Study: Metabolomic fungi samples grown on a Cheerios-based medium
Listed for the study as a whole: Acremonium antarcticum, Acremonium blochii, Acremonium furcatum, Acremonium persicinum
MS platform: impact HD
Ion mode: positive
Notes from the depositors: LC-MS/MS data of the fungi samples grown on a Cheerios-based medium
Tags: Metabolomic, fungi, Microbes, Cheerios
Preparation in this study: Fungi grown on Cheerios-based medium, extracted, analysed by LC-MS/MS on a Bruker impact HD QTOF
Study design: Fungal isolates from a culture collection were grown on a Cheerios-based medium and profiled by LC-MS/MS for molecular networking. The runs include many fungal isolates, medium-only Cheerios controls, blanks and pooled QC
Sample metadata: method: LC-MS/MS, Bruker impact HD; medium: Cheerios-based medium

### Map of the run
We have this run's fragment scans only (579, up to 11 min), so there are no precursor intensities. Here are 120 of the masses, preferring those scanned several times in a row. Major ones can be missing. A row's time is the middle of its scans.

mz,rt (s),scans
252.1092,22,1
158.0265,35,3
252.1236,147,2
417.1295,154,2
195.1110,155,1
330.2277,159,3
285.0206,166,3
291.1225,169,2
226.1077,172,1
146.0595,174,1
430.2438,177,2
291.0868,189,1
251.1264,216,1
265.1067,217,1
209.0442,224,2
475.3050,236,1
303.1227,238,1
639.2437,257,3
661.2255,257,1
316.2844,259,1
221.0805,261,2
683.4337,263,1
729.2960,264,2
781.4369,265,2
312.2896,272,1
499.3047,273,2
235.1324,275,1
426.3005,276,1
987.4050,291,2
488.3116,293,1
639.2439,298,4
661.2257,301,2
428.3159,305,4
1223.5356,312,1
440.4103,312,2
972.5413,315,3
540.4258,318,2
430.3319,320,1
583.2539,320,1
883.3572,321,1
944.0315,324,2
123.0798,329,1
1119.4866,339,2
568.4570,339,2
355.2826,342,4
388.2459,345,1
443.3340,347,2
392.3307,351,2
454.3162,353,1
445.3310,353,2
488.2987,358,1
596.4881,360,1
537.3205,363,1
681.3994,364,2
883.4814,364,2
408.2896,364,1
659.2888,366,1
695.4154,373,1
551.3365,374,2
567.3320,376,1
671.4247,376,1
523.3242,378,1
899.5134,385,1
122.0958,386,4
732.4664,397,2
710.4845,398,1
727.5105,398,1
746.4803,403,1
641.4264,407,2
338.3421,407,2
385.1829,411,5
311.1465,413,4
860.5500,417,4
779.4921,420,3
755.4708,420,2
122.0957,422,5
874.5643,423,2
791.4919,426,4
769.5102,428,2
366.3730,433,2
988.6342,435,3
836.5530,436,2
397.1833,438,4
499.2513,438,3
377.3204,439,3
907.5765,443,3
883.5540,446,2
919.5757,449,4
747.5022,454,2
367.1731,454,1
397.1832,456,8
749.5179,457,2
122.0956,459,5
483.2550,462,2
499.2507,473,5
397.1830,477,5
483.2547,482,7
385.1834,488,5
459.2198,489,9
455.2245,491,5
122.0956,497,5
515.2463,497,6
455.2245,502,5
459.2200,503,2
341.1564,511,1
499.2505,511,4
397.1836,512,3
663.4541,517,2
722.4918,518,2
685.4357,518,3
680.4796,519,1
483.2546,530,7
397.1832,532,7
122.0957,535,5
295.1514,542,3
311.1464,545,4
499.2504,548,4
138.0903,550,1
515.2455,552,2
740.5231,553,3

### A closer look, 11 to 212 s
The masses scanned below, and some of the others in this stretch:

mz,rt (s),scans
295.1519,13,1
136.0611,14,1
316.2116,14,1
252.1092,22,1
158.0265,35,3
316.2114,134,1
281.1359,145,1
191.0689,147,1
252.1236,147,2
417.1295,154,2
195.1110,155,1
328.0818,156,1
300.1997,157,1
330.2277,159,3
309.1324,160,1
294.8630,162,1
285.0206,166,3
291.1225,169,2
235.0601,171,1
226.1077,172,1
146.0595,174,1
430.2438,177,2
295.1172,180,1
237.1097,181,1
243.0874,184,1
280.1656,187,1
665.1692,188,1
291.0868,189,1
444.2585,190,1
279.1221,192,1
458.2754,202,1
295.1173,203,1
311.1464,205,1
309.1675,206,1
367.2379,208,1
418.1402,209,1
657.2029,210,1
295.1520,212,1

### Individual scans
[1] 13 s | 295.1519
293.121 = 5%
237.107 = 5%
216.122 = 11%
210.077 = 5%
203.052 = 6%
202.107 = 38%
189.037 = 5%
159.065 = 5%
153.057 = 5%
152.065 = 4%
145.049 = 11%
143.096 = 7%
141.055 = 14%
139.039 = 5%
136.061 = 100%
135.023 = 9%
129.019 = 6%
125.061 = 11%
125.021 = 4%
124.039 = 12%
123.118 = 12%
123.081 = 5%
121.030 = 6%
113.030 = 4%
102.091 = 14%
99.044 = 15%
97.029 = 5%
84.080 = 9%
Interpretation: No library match. No confident formula. Small ions: 84.080 C5H10N+.

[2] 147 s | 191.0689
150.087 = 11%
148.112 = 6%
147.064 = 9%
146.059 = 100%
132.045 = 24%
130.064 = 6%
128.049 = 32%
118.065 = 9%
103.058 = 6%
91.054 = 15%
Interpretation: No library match. No confident formula. Small ions: 128.049 C9H6N+, 118.065 C8H8N+, 91.054 C7H7+.

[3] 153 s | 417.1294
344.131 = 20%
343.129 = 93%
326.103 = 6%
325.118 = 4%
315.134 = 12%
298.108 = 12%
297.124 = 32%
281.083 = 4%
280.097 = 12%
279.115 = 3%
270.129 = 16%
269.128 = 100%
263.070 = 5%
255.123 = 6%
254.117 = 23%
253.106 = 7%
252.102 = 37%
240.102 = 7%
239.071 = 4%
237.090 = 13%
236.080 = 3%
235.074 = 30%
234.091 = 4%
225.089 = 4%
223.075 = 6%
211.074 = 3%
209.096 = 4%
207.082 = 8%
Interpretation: Likely formula C20H20N2O8 ([M+H]+, ion C20H21N2O8+). Likely class: Carboxylic acids and derivatives.
Possible structures for C20H20N2O8 [M+H]+ (probability):
N,N'-diformyldityrosine, O=CNC(Cc1ccc(O)c(-c2cc(CC(NC=O)C(=O)O)ccc2O)c1)C(=O)O: 0.50
none of these: 0.50

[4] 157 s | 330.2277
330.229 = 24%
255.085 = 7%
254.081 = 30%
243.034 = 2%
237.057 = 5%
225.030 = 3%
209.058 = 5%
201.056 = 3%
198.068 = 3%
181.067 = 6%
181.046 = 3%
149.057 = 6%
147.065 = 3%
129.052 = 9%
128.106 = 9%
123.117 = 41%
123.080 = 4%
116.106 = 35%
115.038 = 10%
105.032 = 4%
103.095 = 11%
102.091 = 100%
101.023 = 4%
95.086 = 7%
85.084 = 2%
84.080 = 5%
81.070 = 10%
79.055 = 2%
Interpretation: Likely formula C17H31NO5 ([M+H]+, ion C17H32NO5+).
Possible structures for C17H31NO5 [M+H]+ (probability):
CCOC(=O)CCC(=O)OC1CC(C)(C)N(CCO)C(C)(C)C1 (in silico): 0.19
none of these: 0.81

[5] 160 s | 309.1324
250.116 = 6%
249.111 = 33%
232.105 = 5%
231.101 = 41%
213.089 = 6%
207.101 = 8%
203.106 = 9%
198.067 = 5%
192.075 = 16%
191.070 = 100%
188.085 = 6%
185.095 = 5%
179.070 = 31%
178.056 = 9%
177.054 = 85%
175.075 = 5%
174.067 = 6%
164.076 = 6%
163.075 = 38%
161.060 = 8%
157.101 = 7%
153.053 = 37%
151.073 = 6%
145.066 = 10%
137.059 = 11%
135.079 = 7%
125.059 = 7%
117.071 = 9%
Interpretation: Peaks explained: 231.101 C14H15O3+, 191.070 C11H11O3+, 177.054 C10H9O3+, 163.075 C10H11O2+. Likely formula C16H20O6 ([M+H]+, ion C16H21O6+).

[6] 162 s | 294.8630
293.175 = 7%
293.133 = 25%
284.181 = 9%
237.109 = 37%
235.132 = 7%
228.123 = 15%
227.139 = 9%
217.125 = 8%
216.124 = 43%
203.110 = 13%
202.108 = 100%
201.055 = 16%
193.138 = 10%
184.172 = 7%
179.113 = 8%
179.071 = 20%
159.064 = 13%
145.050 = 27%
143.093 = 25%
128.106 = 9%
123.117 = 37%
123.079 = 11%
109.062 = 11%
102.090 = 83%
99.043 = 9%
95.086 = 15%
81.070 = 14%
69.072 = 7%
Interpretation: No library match. No confident formula. Small ions: 81.070 C6H9+.

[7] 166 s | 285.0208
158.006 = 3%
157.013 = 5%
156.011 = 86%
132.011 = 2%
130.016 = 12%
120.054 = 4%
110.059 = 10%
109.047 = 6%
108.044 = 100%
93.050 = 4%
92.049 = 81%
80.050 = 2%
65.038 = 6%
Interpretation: Fragment formulas: 156.011 C6H6NO2S+, 130.016 C4H5ClN3+, 110.059 C6H8NO+, 108.044 C6H6NO+, 92.049 C6H6N+, 65.038 C5H5+. [M+H]+, C10H9ClN4O2S, O=S(=O)(Nc1ccc(Cl)nn1)c1ccc(N)cc1, Sulfachloropyridazine [level 2]. Compound class: Benzenoids / Benzene and substituted derivatives.

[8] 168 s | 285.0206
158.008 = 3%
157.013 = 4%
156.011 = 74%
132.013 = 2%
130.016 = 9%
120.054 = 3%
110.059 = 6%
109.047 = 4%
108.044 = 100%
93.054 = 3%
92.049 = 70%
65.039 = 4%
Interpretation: Sulfachloropyridazine, C10H9ClN4O2S, [M+H]+, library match (level 2). SMILES c1cc(N)ccc1S(=O)(=O)Nc1ccc(Cl)nn1. (Benzene and substituted derivatives)

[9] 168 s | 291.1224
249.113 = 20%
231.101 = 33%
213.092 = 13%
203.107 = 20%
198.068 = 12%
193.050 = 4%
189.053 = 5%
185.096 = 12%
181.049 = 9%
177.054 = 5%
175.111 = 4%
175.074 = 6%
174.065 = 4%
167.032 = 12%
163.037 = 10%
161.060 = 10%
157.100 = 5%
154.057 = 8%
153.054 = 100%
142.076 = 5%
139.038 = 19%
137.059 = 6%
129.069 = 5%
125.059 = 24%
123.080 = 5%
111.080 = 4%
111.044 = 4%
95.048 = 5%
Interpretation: Likely formula C16H18O5 ([M+H]+, ion C16H19O5+).

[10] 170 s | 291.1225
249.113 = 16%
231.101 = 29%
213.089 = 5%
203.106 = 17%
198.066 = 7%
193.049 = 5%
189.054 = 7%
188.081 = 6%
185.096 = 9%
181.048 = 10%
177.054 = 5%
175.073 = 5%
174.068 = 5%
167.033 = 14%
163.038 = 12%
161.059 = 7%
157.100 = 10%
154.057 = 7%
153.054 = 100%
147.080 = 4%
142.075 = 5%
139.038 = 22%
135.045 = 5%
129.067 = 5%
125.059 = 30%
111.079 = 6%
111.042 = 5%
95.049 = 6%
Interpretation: Likely formula C16H18O5 ([M+H]+, ion C16H19O5+).

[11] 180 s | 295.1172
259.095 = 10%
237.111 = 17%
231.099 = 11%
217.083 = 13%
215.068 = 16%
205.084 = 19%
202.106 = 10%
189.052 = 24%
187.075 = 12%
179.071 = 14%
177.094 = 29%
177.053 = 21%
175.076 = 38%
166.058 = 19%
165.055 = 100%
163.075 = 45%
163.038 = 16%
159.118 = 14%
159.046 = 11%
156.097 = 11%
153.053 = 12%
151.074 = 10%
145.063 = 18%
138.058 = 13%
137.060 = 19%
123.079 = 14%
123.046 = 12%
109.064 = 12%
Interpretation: Assigned product ions: 175.076 C11H11O2+, 165.055 C9H9O3+, 163.075 C10H11O2+. Likely formula C15H18O6 ([M+H]+, ion C15H19O6+).

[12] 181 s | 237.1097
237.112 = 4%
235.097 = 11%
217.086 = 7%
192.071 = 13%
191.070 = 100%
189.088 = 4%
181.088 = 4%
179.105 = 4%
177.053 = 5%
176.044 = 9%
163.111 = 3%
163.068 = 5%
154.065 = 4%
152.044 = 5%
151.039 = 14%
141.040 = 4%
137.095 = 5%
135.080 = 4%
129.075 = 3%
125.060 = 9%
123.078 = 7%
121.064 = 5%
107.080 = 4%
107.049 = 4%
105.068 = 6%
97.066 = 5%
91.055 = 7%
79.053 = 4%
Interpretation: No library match. No confident formula. Small ions: 125.060 C7H9O2+.

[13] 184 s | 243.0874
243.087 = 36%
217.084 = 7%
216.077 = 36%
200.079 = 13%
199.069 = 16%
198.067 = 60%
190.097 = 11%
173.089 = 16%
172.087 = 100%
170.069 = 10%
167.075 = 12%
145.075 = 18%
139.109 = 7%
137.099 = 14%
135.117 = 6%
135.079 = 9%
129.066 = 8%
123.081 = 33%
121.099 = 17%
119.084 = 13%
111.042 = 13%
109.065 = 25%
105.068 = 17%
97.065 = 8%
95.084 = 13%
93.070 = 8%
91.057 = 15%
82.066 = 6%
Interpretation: Likely lumichrome, Cc1cc2nc3[nH]c(=O)[nH]c(=O)c3nc2cc1C (C12H10N4O2, [M+H]+).

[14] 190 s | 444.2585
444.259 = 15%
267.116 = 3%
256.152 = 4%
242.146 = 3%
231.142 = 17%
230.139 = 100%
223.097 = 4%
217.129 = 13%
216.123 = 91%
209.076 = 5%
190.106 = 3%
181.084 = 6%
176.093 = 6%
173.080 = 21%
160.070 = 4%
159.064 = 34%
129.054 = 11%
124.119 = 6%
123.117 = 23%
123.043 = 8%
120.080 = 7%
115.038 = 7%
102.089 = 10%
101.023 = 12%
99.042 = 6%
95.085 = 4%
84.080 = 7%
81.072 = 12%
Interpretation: Peaks explained: 230.139 C11H20NO4+, 216.123 C10H18NO4+, 159.064 C7H11O4+. Tentative composition C22H38NO8+.
Possible structures for C22H37NO8 [M+H]+ (probability):
CCOC(=O)CCC(=O)OCCN1C(C)(C)CC(OC(=O)CCC(=O)OC)CC1(C)C (in silico): 0.12
none of these: 0.88

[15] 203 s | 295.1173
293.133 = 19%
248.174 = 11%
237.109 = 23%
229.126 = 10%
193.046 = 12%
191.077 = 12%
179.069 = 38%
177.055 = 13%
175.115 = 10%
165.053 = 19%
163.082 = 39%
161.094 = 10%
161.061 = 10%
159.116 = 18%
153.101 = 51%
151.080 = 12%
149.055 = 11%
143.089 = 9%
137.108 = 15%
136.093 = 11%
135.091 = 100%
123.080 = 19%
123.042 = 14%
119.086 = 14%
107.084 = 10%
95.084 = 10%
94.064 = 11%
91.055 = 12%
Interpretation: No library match. No confident formula. Losses from the precursor: C6H8O6 to 119.086. Small ions: 159.116 C12H15+, 137.108 C8H13N2+, 119.086 C9H11+, 91.055 C7H7+.

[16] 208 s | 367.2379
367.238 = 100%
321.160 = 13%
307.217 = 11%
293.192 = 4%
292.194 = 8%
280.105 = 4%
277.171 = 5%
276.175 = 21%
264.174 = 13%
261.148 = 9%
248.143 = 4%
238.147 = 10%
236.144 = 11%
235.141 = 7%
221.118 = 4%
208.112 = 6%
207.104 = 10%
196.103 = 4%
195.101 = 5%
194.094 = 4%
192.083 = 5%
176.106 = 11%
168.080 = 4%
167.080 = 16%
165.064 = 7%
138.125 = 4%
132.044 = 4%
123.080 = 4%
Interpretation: Likely Fumigaclavine C, C=CC(C)(C)c1[nH]c2cccc3c2c1CC1C3C(OC(C)=O)C(C)CN1C (C23H30N2O2, [M+H]+). Likely class: Ergoline and derivatives.
Possible structures for C23H30N2O2 [M+H]+ (probability):
Fumigaclavine C, C=CC(C)(C)c1[nH]c2cccc3c2c1CC1C3C(OC(C)=O)C(C)CN1C: 0.84
none of these: 0.16

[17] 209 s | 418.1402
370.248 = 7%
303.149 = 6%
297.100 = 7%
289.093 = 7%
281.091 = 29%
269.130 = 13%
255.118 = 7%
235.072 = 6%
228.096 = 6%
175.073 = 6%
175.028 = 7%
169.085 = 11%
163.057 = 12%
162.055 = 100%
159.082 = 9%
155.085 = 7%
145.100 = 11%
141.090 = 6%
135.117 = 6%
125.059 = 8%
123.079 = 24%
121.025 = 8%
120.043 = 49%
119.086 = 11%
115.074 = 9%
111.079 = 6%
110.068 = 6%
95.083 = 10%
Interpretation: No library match. Tentative formulas, best first: C23H20N3O5+, score 0.28; C21H21N3NaO5+, score 0.10. Small ions: 155.085 C12H11+, 135.117 C10H15+, 119.086 C9H11+.

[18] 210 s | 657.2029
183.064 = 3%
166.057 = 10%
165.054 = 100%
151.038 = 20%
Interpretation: Tentative composition C29H37O17+.

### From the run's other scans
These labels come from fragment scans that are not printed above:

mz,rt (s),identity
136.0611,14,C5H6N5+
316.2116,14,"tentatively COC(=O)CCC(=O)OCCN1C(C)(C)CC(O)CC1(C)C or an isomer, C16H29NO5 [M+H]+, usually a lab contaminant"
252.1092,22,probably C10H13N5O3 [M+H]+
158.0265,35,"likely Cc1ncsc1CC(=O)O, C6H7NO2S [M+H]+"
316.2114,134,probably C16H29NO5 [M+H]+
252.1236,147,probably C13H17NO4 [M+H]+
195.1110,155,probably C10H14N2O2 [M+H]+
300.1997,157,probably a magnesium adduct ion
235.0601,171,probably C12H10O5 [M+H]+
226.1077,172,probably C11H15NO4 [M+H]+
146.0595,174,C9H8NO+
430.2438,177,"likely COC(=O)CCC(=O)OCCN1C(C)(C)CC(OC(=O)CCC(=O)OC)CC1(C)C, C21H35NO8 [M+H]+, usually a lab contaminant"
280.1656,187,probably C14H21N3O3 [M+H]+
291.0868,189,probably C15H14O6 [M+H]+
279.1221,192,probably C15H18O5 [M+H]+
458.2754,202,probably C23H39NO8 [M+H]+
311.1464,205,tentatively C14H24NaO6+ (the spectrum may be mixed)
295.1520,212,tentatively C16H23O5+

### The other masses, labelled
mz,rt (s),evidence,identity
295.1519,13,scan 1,unassigned
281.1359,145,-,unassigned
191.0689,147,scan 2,unassigned
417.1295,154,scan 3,probably C20H20N2O8 [M+H]+
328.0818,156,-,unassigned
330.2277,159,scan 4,probably C17H31NO5 [M+H]+
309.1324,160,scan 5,probably C16H20O6 [M+H]+
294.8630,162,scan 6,unassigned
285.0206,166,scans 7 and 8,"putatively Sulfachloropyridazine, C10H9ClN4O2S [M+H]+, often an added standard"
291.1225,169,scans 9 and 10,probably C16H18O5 [M+H]+
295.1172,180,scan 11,probably C15H18O6 [M+H]+
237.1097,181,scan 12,unassigned
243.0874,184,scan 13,"likely lumichrome, C12H10N4O2 [M+H]+"
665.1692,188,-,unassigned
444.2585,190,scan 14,tentatively C22H38NO8+
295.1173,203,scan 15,unassigned
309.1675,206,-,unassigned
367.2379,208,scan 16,"likely Fumigaclavine C, C23H30N2O2 [M+H]+"
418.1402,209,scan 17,unassigned
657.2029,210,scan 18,tentatively C29H37O17+